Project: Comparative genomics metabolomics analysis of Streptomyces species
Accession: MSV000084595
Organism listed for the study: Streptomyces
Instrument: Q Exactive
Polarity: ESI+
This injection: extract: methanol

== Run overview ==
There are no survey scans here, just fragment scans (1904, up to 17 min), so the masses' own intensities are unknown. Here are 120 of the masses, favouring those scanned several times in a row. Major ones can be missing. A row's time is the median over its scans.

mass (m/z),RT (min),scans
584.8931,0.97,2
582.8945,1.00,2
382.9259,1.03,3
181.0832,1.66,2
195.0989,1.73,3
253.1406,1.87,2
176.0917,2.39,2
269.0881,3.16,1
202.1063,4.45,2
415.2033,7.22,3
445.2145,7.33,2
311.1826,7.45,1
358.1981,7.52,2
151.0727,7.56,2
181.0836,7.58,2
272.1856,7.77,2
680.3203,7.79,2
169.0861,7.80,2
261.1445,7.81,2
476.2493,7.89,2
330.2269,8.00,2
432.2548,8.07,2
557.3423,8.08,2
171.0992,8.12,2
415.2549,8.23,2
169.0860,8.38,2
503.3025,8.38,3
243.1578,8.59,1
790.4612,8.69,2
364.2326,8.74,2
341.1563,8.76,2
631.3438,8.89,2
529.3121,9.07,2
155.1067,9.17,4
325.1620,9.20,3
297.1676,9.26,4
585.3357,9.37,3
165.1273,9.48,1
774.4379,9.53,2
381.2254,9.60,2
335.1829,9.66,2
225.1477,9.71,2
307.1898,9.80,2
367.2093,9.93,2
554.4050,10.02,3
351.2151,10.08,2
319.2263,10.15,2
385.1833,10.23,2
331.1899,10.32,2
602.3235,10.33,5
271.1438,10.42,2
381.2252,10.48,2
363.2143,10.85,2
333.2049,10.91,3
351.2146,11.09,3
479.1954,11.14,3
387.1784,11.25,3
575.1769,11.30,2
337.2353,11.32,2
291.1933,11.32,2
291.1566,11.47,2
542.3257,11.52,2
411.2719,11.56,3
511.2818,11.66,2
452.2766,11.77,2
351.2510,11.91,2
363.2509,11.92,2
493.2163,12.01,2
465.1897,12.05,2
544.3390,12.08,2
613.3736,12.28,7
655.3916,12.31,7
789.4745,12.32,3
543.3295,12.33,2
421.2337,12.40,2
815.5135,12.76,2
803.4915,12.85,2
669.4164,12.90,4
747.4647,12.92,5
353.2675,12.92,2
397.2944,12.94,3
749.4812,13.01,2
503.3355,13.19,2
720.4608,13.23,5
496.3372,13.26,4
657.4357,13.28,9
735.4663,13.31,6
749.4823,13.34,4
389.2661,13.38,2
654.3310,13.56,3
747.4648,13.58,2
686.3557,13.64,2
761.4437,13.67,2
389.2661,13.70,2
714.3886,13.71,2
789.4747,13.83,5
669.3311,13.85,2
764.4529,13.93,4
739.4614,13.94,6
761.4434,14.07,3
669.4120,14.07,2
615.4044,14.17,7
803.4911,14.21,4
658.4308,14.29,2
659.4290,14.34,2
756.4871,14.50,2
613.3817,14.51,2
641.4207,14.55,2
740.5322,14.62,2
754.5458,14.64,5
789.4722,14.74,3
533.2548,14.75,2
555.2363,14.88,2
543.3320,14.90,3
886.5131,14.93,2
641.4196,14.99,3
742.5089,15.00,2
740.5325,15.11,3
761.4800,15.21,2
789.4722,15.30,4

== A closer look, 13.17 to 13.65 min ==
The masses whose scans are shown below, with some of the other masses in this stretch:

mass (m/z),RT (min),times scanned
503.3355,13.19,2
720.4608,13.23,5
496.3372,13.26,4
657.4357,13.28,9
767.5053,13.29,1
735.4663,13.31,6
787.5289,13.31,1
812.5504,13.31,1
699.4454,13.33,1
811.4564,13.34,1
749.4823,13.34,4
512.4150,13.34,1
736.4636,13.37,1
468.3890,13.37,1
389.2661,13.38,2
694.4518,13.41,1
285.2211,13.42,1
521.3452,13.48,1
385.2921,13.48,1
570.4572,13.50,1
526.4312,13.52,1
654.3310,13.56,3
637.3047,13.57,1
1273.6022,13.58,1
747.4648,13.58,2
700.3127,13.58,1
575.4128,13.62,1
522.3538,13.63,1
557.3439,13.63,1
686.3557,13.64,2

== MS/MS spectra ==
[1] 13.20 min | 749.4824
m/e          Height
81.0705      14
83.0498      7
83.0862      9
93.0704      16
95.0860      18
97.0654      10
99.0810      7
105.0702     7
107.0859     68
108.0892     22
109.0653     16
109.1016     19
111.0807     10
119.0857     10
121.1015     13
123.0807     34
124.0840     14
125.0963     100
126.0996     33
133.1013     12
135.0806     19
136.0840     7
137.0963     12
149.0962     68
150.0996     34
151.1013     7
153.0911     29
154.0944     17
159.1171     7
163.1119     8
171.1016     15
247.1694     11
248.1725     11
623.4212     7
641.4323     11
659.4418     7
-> Ion formula probably C42H69O11+. A better scan would help confirm this. Confidence 0.88.
Peak formulas, by exact mass:
81.0705 C6H9+
83.0498 C5H7O+
83.0862 C6H11+
93.0704 C7H9+
95.0860 C7H11+
97.0654 C6H9O+
99.0810 C6H11O+
105.0702 C8H9+
107.0859 C8H11+
109.0653 C7H9O+
109.1016 C8H13+
111.0807 C7H11O+
119.0857 C9H11+
121.1015 C9H13+
123.0807 C8H11O+
125.0963 C8H13O+
133.1013 C10H13+
135.0806 C9H11O+
137.0963 C9H13O+
149.0962 C10H13O+
153.0911 C9H13O2+
159.1171 C12H15+
163.1119 C11H15O+
171.1016 C9H15O3+
247.1694 C16H23O2+

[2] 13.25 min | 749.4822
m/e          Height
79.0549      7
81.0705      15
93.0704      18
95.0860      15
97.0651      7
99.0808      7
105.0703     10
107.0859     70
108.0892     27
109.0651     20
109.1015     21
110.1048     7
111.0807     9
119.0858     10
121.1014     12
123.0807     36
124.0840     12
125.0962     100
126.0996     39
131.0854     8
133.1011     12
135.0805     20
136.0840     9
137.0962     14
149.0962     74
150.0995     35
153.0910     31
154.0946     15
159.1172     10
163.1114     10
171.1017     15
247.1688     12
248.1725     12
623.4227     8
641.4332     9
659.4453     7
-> Ion formula C42H69O11+; adduct and structure open. A better scan would help confirm this. Confidence 0.91.
Peak formulas, by exact mass:
79.0549 C6H7+
81.0705 C6H9+
93.0704 C7H9+
95.0860 C7H11+
97.0651 C6H9O+
99.0808 C6H11O+
105.0703 C8H9+
107.0859 C8H11+
109.0651 C7H9O+
109.1015 C8H13+
111.0807 C7H11O+
119.0858 C9H11+
121.1014 C9H13+
123.0807 C8H11O+
125.0962 C8H13O+
131.0854 C10H11+
133.1011 C10H13+
135.0805 C9H11O+
137.0962 C9H13O+
149.0962 C10H13O+
153.0910 C9H13O2+
159.1172 C12H15+
163.1114 C11H15O+
171.1017 C9H15O3+

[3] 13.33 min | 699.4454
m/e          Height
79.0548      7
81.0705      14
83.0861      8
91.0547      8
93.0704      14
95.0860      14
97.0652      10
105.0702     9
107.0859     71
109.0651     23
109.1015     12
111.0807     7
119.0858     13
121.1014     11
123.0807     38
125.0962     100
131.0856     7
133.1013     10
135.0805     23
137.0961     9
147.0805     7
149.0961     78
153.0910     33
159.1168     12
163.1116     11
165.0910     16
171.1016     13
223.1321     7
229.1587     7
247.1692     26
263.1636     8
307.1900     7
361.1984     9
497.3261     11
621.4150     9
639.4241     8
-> Candidate ion formulas, none certain: C41H63O9+, score 0.33; C34H68O12P+, score 0.12. By mass alone: 171.1016 C9H15O3+, 159.1168 C12H15+, 149.0961 C10H13O+, 137.0961 C9H13O+, 135.0805 C9H11O+, 133.1013 C10H13+, 131.0856 C10H11+, 125.0962 C8H13O+, 123.0807 C8H11O+, 121.1014 C9H13+, 119.0858 C9H11+, 111.0807 C7H11O+, 109.1015 C8H13+, 109.0651 C7H9O+, 107.0859 C8H11+, 105.0702 C8H9+, 97.0652 C6H9O+, 95.0860 C7H11+, 93.0704 C7H9+, 91.0547 C7H7+, 83.0861 C6H11+, 81.0705 C6H9+, 79.0548 C6H7+.

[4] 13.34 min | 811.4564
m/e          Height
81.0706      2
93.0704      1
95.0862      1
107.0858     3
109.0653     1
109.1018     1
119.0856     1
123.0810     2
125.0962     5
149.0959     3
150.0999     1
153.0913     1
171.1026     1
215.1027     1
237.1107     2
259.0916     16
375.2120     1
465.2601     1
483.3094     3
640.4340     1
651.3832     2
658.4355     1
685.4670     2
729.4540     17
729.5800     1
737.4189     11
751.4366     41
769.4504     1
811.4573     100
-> Mass differences fit C2H4O2 to 751.4366. By mass alone: 125.0962 C8H13O+, 107.0858 C8H11+.

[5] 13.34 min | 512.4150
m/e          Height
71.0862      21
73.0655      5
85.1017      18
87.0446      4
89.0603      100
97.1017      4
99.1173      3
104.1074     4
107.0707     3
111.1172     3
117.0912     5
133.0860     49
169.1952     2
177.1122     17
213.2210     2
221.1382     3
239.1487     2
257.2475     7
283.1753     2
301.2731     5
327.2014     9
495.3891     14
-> [M+NH4]+ of C26H54O8; probably Dodecylheptaglycol, CCCCCCCCCCCCOCCOCCOCCOCCOCCOCCOCCO or a near isomer. Confidence 0.70. Likely class: Organooxygen compounds.
Peak formulas, by exact mass:
71.0862 C5H11+
73.0655 C4H9O+
85.1017 C6H13+
89.0603 C4H9O2+
117.0912 C6H13O2+
133.0860 C6H13O3+
177.1122 C8H17O4+
257.2475 C16H33O2+
327.2014 C14H31O8+
495.3891 C26H55O8+ (loss of NH3)

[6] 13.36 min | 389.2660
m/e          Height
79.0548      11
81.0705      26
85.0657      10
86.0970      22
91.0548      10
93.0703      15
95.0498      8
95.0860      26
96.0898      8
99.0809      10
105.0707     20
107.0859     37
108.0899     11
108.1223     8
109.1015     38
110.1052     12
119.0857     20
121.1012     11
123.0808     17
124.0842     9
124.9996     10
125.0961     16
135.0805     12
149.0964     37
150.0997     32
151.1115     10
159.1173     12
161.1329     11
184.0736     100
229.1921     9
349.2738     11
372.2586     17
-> By mass alone: 161.1329 C12H17+, 159.1173 C12H15+, 149.0964 C10H13O+, 135.0805 C9H11O+, 125.0961 C8H13O+, 123.0808 C8H11O+, 121.1012 C9H13+, 119.0857 C9H11+, 109.1015 C8H13+, 107.0859 C8H11+, 99.0809 C6H11O+, 95.0860 C7H11+, 95.0498 C6H7O+, 93.0703 C7H9+, 91.0548 C7H7+, 86.0970 C5H12N+, 81.0705 C6H9+, 79.0548 C6H7+.

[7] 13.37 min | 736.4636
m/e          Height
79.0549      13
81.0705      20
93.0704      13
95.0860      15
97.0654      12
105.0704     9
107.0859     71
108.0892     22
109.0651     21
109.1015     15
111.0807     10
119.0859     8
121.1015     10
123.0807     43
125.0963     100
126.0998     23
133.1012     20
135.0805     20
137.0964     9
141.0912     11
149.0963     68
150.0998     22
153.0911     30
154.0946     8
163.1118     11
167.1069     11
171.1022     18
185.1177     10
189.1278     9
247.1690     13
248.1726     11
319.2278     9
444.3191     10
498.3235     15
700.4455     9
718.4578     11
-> Ion formula probably C40H66NO11+. Confidence 0.79.
Peak formulas, by exact mass:
79.0549 C6H7+
81.0705 C6H9+
93.0704 C7H9+
95.0860 C7H11+
97.0654 C6H9O+
105.0704 C8H9+
107.0859 C8H11+
109.0651 C7H9O+
109.1015 C8H13+
111.0807 C7H11O+
119.0859 C9H11+
121.1015 C9H13+
123.0807 C8H11O+
125.0963 C8H13O+
133.1012 C10H13+
135.0805 C9H11O+
137.0964 C9H13O+
141.0912 C8H13O2+
149.0963 C10H13O+
153.0911 C9H13O2+
163.1118 C11H15O+
167.1069 C10H15O2+
171.1022 C9H15O3+
185.1177 C10H17O3+
189.1278 C13H17O+
247.1690 C16H23O2+
319.2278 C20H31O3+
498.3235 C30H44NO5+
700.4455 C40H62NO9+ (loss of 2 H2O)

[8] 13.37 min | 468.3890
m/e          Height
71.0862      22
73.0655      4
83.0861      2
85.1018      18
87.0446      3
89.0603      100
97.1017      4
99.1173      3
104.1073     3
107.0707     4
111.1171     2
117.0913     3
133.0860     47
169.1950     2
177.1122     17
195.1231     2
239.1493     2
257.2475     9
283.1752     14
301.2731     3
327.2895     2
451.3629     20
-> [M+NH4]+ of C24H50O7; a weak lead is Hexaethylene glycol monododecyl ether, CCCCCCCCCCCCOCCOCCOCCOCCOCCOCCO or something close to it. Confidence 0.56. Likely class: Organooxygen compounds.
Peak formulas, by exact mass:
71.0862 C5H11+
73.0655 C4H9O+
85.1018 C6H13+
257.2475 C16H33O2+
283.1752 C12H27O7+
451.3629 C24H51O7+ (loss of NH3)

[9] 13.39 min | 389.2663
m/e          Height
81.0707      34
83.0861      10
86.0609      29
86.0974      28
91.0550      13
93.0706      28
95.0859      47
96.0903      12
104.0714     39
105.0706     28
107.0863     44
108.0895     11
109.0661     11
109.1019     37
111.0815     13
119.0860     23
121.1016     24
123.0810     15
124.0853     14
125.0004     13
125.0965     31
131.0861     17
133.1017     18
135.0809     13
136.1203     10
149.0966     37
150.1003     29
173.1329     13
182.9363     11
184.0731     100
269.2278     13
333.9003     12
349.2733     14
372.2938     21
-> By mass alone: 173.1329 C13H17+, 149.0966 C10H13O+, 135.0809 C9H11O+, 133.1017 C10H13+, 131.0861 C10H11+, 125.0965 C8H13O+, 123.0810 C8H11O+, 121.1016 C9H13+, 119.0860 C9H11+, 109.1019 C8H13+, 107.0863 C8H11+, 105.0706 C8H9+, 104.0714 C4H10NO2+, 95.0859 C7H11+, 93.0706 C7H9+, 91.0550 C7H7+, 83.0861 C6H11+.

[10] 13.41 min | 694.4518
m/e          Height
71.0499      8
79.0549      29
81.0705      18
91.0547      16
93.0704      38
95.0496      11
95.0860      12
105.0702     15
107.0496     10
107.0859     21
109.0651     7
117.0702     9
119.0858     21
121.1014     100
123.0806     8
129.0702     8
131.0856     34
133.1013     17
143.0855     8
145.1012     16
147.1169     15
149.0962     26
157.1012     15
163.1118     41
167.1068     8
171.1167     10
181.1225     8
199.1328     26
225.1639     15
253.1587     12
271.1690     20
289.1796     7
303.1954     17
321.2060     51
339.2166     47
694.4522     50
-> Ion formula probably C38H64NO10+. Confidence 0.77.
Peak formulas, by exact mass:
71.0499 C4H7O+
79.0549 C6H7+
81.0705 C6H9+
91.0547 C7H7+
93.0704 C7H9+
95.0496 C6H7O+
95.0860 C7H11+
105.0702 C8H9+
107.0496 C7H7O+
107.0859 C8H11+
109.0651 C7H9O+
117.0702 C9H9+
119.0858 C9H11+
121.1014 C9H13+
123.0806 C8H11O+
129.0702 C10H9+
131.0856 C10H11+
133.1013 C10H13+
143.0855 C11H11+
145.1012 C11H13+
147.1169 C11H15+
149.0962 C10H13O+
157.1012 C12H13+
163.1118 C11H15O+
167.1068 C10H15O2+
171.1167 C13H15+
181.1225 C11H17O2+
199.1328 C11H19O3+
225.1639 C17H21+
253.1587 C18H21O+
271.1690 C18H23O2+
289.1796 C18H25O3+
303.1954 C19H27O3+
321.2060 C19H29O4+
339.2166 C19H31O5+
694.4522 C38H64NO10+ precursor

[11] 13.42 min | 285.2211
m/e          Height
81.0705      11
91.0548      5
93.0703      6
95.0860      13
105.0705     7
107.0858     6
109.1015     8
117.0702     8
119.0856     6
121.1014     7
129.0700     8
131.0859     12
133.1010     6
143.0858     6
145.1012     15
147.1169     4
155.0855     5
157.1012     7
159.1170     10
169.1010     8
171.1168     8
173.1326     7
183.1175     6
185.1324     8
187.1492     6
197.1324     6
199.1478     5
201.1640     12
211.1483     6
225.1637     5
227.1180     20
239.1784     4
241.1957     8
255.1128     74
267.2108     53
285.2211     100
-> Ion formula C20H29O+; adduct and structure open. Confidence 1.00.
Peak formulas, by exact mass:
81.0705 C6H9+
91.0548 C7H7+
93.0703 C7H9+
95.0860 C7H11+
105.0705 C8H9+
107.0858 C8H11+
109.1015 C8H13+
117.0702 C9H9+
119.0856 C9H11+
121.1014 C9H13+
129.0700 C10H9+
131.0859 C10H11+
133.1010 C10H13+
143.0858 C11H11+
145.1012 C11H13+
147.1169 C11H15+
155.0855 C12H11+
157.1012 C12H13+
159.1170 C12H15+
169.1010 C13H13+
171.1168 C13H15+
173.1326 C13H17+
183.1175 C14H15+
185.1324 C14H17+
187.1492 C14H19+ (loss of C6H10O)
197.1324 C15H17+ (loss of C5H12O)
199.1478 C15H19+ (loss of C5H10O)
201.1640 C15H21+ (loss of C5H8O)
211.1483 C16H19+ (loss of C4H10O)
225.1637 C17H21+ (loss of C3H8O)
241.1957 C18H25+ (loss of C2H4O)
267.2108 C20H27+ (loss of H2O)
285.2211 C20H29O+ precursor

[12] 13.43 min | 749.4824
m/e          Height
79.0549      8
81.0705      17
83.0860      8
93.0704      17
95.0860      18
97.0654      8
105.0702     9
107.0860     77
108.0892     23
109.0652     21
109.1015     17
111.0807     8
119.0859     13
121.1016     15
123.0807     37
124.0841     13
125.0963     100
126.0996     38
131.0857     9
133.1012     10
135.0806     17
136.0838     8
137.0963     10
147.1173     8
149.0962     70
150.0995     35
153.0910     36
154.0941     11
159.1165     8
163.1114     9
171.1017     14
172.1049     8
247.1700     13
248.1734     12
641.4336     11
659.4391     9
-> Ion formula C42H69O11+; adduct and structure open. A better scan would help confirm this. Confidence 0.91.
Peak formulas, by exact mass:
79.0549 C6H7+
81.0705 C6H9+
83.0860 C6H11+
93.0704 C7H9+
95.0860 C7H11+
97.0654 C6H9O+
105.0702 C8H9+
107.0860 C8H11+
109.0652 C7H9O+
109.1015 C8H13+
111.0807 C7H11O+
119.0859 C9H11+
121.1016 C9H13+
123.0807 C8H11O+
125.0963 C8H13O+
131.0857 C10H11+
133.1012 C10H13+
135.0806 C9H11O+
137.0963 C9H13O+
147.1173 C11H15+
149.0962 C10H13O+
153.0910 C9H13O2+
159.1165 C12H15+
163.1114 C11H15O+
171.1017 C9H15O3+
247.1700 C16H23O2+
659.4391 C35H63O11+ (loss of C7H6)

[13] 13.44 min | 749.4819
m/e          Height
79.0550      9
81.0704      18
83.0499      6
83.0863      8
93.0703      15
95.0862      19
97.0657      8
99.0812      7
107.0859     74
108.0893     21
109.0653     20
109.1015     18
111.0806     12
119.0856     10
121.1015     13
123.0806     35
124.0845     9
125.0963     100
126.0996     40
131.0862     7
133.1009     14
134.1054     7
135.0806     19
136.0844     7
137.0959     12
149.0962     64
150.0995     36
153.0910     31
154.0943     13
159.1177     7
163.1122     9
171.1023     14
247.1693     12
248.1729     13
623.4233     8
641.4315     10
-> Ion formula probably C42H69O11+. A better scan would help confirm this. Confidence 0.68.
Peak formulas, by exact mass:
79.0550 C6H7+
81.0704 C6H9+
83.0499 C5H7O+
83.0863 C6H11+
93.0703 C7H9+
95.0862 C7H11+
97.0657 C6H9O+
99.0812 C6H11O+
107.0859 C8H11+
109.0653 C7H9O+
109.1015 C8H13+
111.0806 C7H11O+
119.0856 C9H11+
121.1015 C9H13+
123.0806 C8H11O+
125.0963 C8H13O+
131.0862 C10H11+
133.1009 C10H13+
135.0806 C9H11O+
137.0959 C9H13O+
149.0962 C10H13O+
153.0910 C9H13O2+
159.1177 C12H15+
163.1122 C11H15O+
171.1023 C9H15O3+
247.1693 C16H23O2+

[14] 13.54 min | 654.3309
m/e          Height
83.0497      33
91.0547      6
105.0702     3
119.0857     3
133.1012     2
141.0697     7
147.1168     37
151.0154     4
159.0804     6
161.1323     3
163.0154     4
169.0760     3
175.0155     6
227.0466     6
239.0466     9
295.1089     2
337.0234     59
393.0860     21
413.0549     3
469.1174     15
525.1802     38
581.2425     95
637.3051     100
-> Tentatively CC(C)(C)c1ccc(OP2(=O)OCC3(CO2)COP(=O)(Oc2ccc(C(C)(C)C)cc2C(C)(C)C)OC3)c(C(C)(C)C)c1 (C33H50O8P2, [M+NH4]+). Confidence 0.65. Likely class: Organic phosphoric acids and derivatives.
Peak formulas, by exact mass:
83.0497 C5H7O+
91.0547 C7H7+
141.0697 C11H9+
147.1168 C11H15+
151.0154 C4H8O4P+
159.0804 C11H11O+
163.0154 C5H8O4P+
175.0155 C6H8O4P+
227.0466 C10H12O4P+
239.0466 C11H12O4P+
337.0234 C11H15O8P2+
393.0860 C15H23O8P2+
469.1174 C21H27O8P2+
525.1802 C25H35O8P2+
581.2425 C29H43O8P2+ (loss of C4H11N)
637.3051 C33H51O8P2+ (loss of NH3)
Chance of each structure for C33H50O8P2 [M+NH4]+:
0.65 CC(C)(C)c1ccc(OP2(=O)OCC3(CO2)COP(=O)(Oc2ccc(C(C)(C)C)cc2C(C)(C)C)OC3)c(C(C)(C)C)c1
0.35 something else

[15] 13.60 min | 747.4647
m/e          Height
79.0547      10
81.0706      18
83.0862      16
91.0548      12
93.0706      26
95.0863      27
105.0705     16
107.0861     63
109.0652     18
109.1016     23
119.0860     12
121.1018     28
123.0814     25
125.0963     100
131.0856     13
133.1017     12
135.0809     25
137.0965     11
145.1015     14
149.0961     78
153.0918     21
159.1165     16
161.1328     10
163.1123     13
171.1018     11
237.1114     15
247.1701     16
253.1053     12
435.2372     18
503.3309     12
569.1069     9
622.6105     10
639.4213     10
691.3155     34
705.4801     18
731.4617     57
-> [M+Na]+ of C40H68O11; a weak lead is Nigericin, COC1CC(CC2CCC(C)C(C(C)C(=O)O)O2)OC2(OC(C)(C3CCC(C)(C4OC(C5OC(O)(CO)C(C)CC5C)CC4C)O3)CC2C)C1C or something close to it. This ion alone may not settle the call. Confidence 0.70.
Peak formulas, by exact mass:
79.0547 C6H7+
81.0706 C6H9+
83.0862 C6H11+
91.0548 C7H7+
93.0706 C7H9+
95.0863 C7H11+
105.0705 C8H9+
107.0861 C8H11+
109.0652 C7H9O+
109.1016 C8H13+
119.0860 C9H11+
121.1018 C9H13+
123.0814 C8H11O+
125.0963 C8H13O+
131.0856 C10H11+
133.1017 C10H13+
135.0809 C9H11O+
137.0965 C9H13O+
145.1015 C11H13+
149.0961 C10H13O+
153.0918 C9H13O2+
159.1165 C12H15+
161.1328 C12H17+
163.1123 C11H15O+
171.1018 C9H15O3+
247.1701 C16H23O2+
253.1053 C11H18NaO5+
435.2372 C22H36NaO7+

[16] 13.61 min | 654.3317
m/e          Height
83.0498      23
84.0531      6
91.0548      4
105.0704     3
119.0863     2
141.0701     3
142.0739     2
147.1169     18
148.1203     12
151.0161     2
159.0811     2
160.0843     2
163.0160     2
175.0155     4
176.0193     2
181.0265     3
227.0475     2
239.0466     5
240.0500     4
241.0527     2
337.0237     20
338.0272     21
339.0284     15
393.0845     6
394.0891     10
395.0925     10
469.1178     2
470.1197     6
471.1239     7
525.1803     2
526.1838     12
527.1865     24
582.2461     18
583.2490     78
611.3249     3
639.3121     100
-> Ion formula probably C33H54NO8P2+. A better scan would help confirm this. Confidence 0.76.
Peak formulas, by exact mass:
83.0498 C5H7O+
91.0548 C7H7+
147.1169 C11H15+
239.0466 C11H12O4P+
337.0237 C11H15O8P2+
338.0272 C18H12O3P2+•
583.2490 C28H43NO8P2+•
639.3121 C32H51NO8P2+•

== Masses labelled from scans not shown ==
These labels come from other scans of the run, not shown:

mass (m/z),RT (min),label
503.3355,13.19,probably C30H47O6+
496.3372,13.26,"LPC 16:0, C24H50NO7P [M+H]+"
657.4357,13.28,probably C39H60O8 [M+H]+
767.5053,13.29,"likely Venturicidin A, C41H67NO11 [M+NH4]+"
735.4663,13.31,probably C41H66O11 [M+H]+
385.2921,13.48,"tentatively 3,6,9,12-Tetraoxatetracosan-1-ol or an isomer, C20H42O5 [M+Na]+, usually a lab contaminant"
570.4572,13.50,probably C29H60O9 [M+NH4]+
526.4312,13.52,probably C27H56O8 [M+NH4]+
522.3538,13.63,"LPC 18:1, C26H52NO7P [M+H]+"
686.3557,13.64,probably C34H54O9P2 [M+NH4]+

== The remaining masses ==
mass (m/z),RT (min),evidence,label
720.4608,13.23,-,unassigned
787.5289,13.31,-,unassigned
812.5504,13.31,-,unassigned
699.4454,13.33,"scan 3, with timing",probably [M+H-2H2O]+ of the molecule that gives 735.4663 (C41H66O11)
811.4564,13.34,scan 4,unassigned
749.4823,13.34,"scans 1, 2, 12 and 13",tentatively C42H69O11+
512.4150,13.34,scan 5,"likely Dodecylheptaglycol or an isomer, C26H54O8 [M+NH4]+, usually a lab contaminant"
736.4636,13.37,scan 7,tentatively C40H66NO11+
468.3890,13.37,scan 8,"tentatively Hexaethylene glycol monododecyl ether or an isomer, C24H50O7 [M+NH4]+, usually a lab contaminant"
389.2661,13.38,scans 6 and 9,unassigned
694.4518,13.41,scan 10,tentatively C38H64NO10+
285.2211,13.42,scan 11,C20H29O+
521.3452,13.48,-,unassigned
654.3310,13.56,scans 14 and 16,"tentatively CC(C)(C)c1ccc(OP2(=O)OCC3(CO2)COP(=O)(Oc2ccc(C(C)(C)C)cc2C(C)(C)C)OC3)c(C(C)(C)C)c1, C33H50O8P2 [M+NH4]+, usually a lab contaminant"
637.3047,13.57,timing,"probably [M+H]+ of the molecule that gives 654.3310 (C33H50O8P2), usually a lab contaminant"
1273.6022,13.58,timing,"probably [2M+H]+ of the molecule that gives 654.3310 (C33H50O8P2), usually a lab contaminant"
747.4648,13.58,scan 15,"tentatively Nigericin or an isomer, C40H68O11 [M+Na]+"
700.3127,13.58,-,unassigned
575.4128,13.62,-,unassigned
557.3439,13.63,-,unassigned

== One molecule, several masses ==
- At 13.31 min, 2 masses probably come from one molecule, C41H66O11: 735.4663 [M+H]+ and 699.4454 [M+H-2H2O]+.
- At 13.56 min, 3 masses probably come from one molecule, tentatively CC(C)(C)c1ccc(OP2(=O)OCC3(CO2)COP(=O)(Oc2ccc(C(C)(C)C)cc2C(C)(C)C)OC3)c(C(C)(C)C)c1 (C33H50O8P2), usually a lab contaminant: 654.3310 [M+NH4]+, 637.3047 [M+H]+ and 1273.6022 [2M+H]+.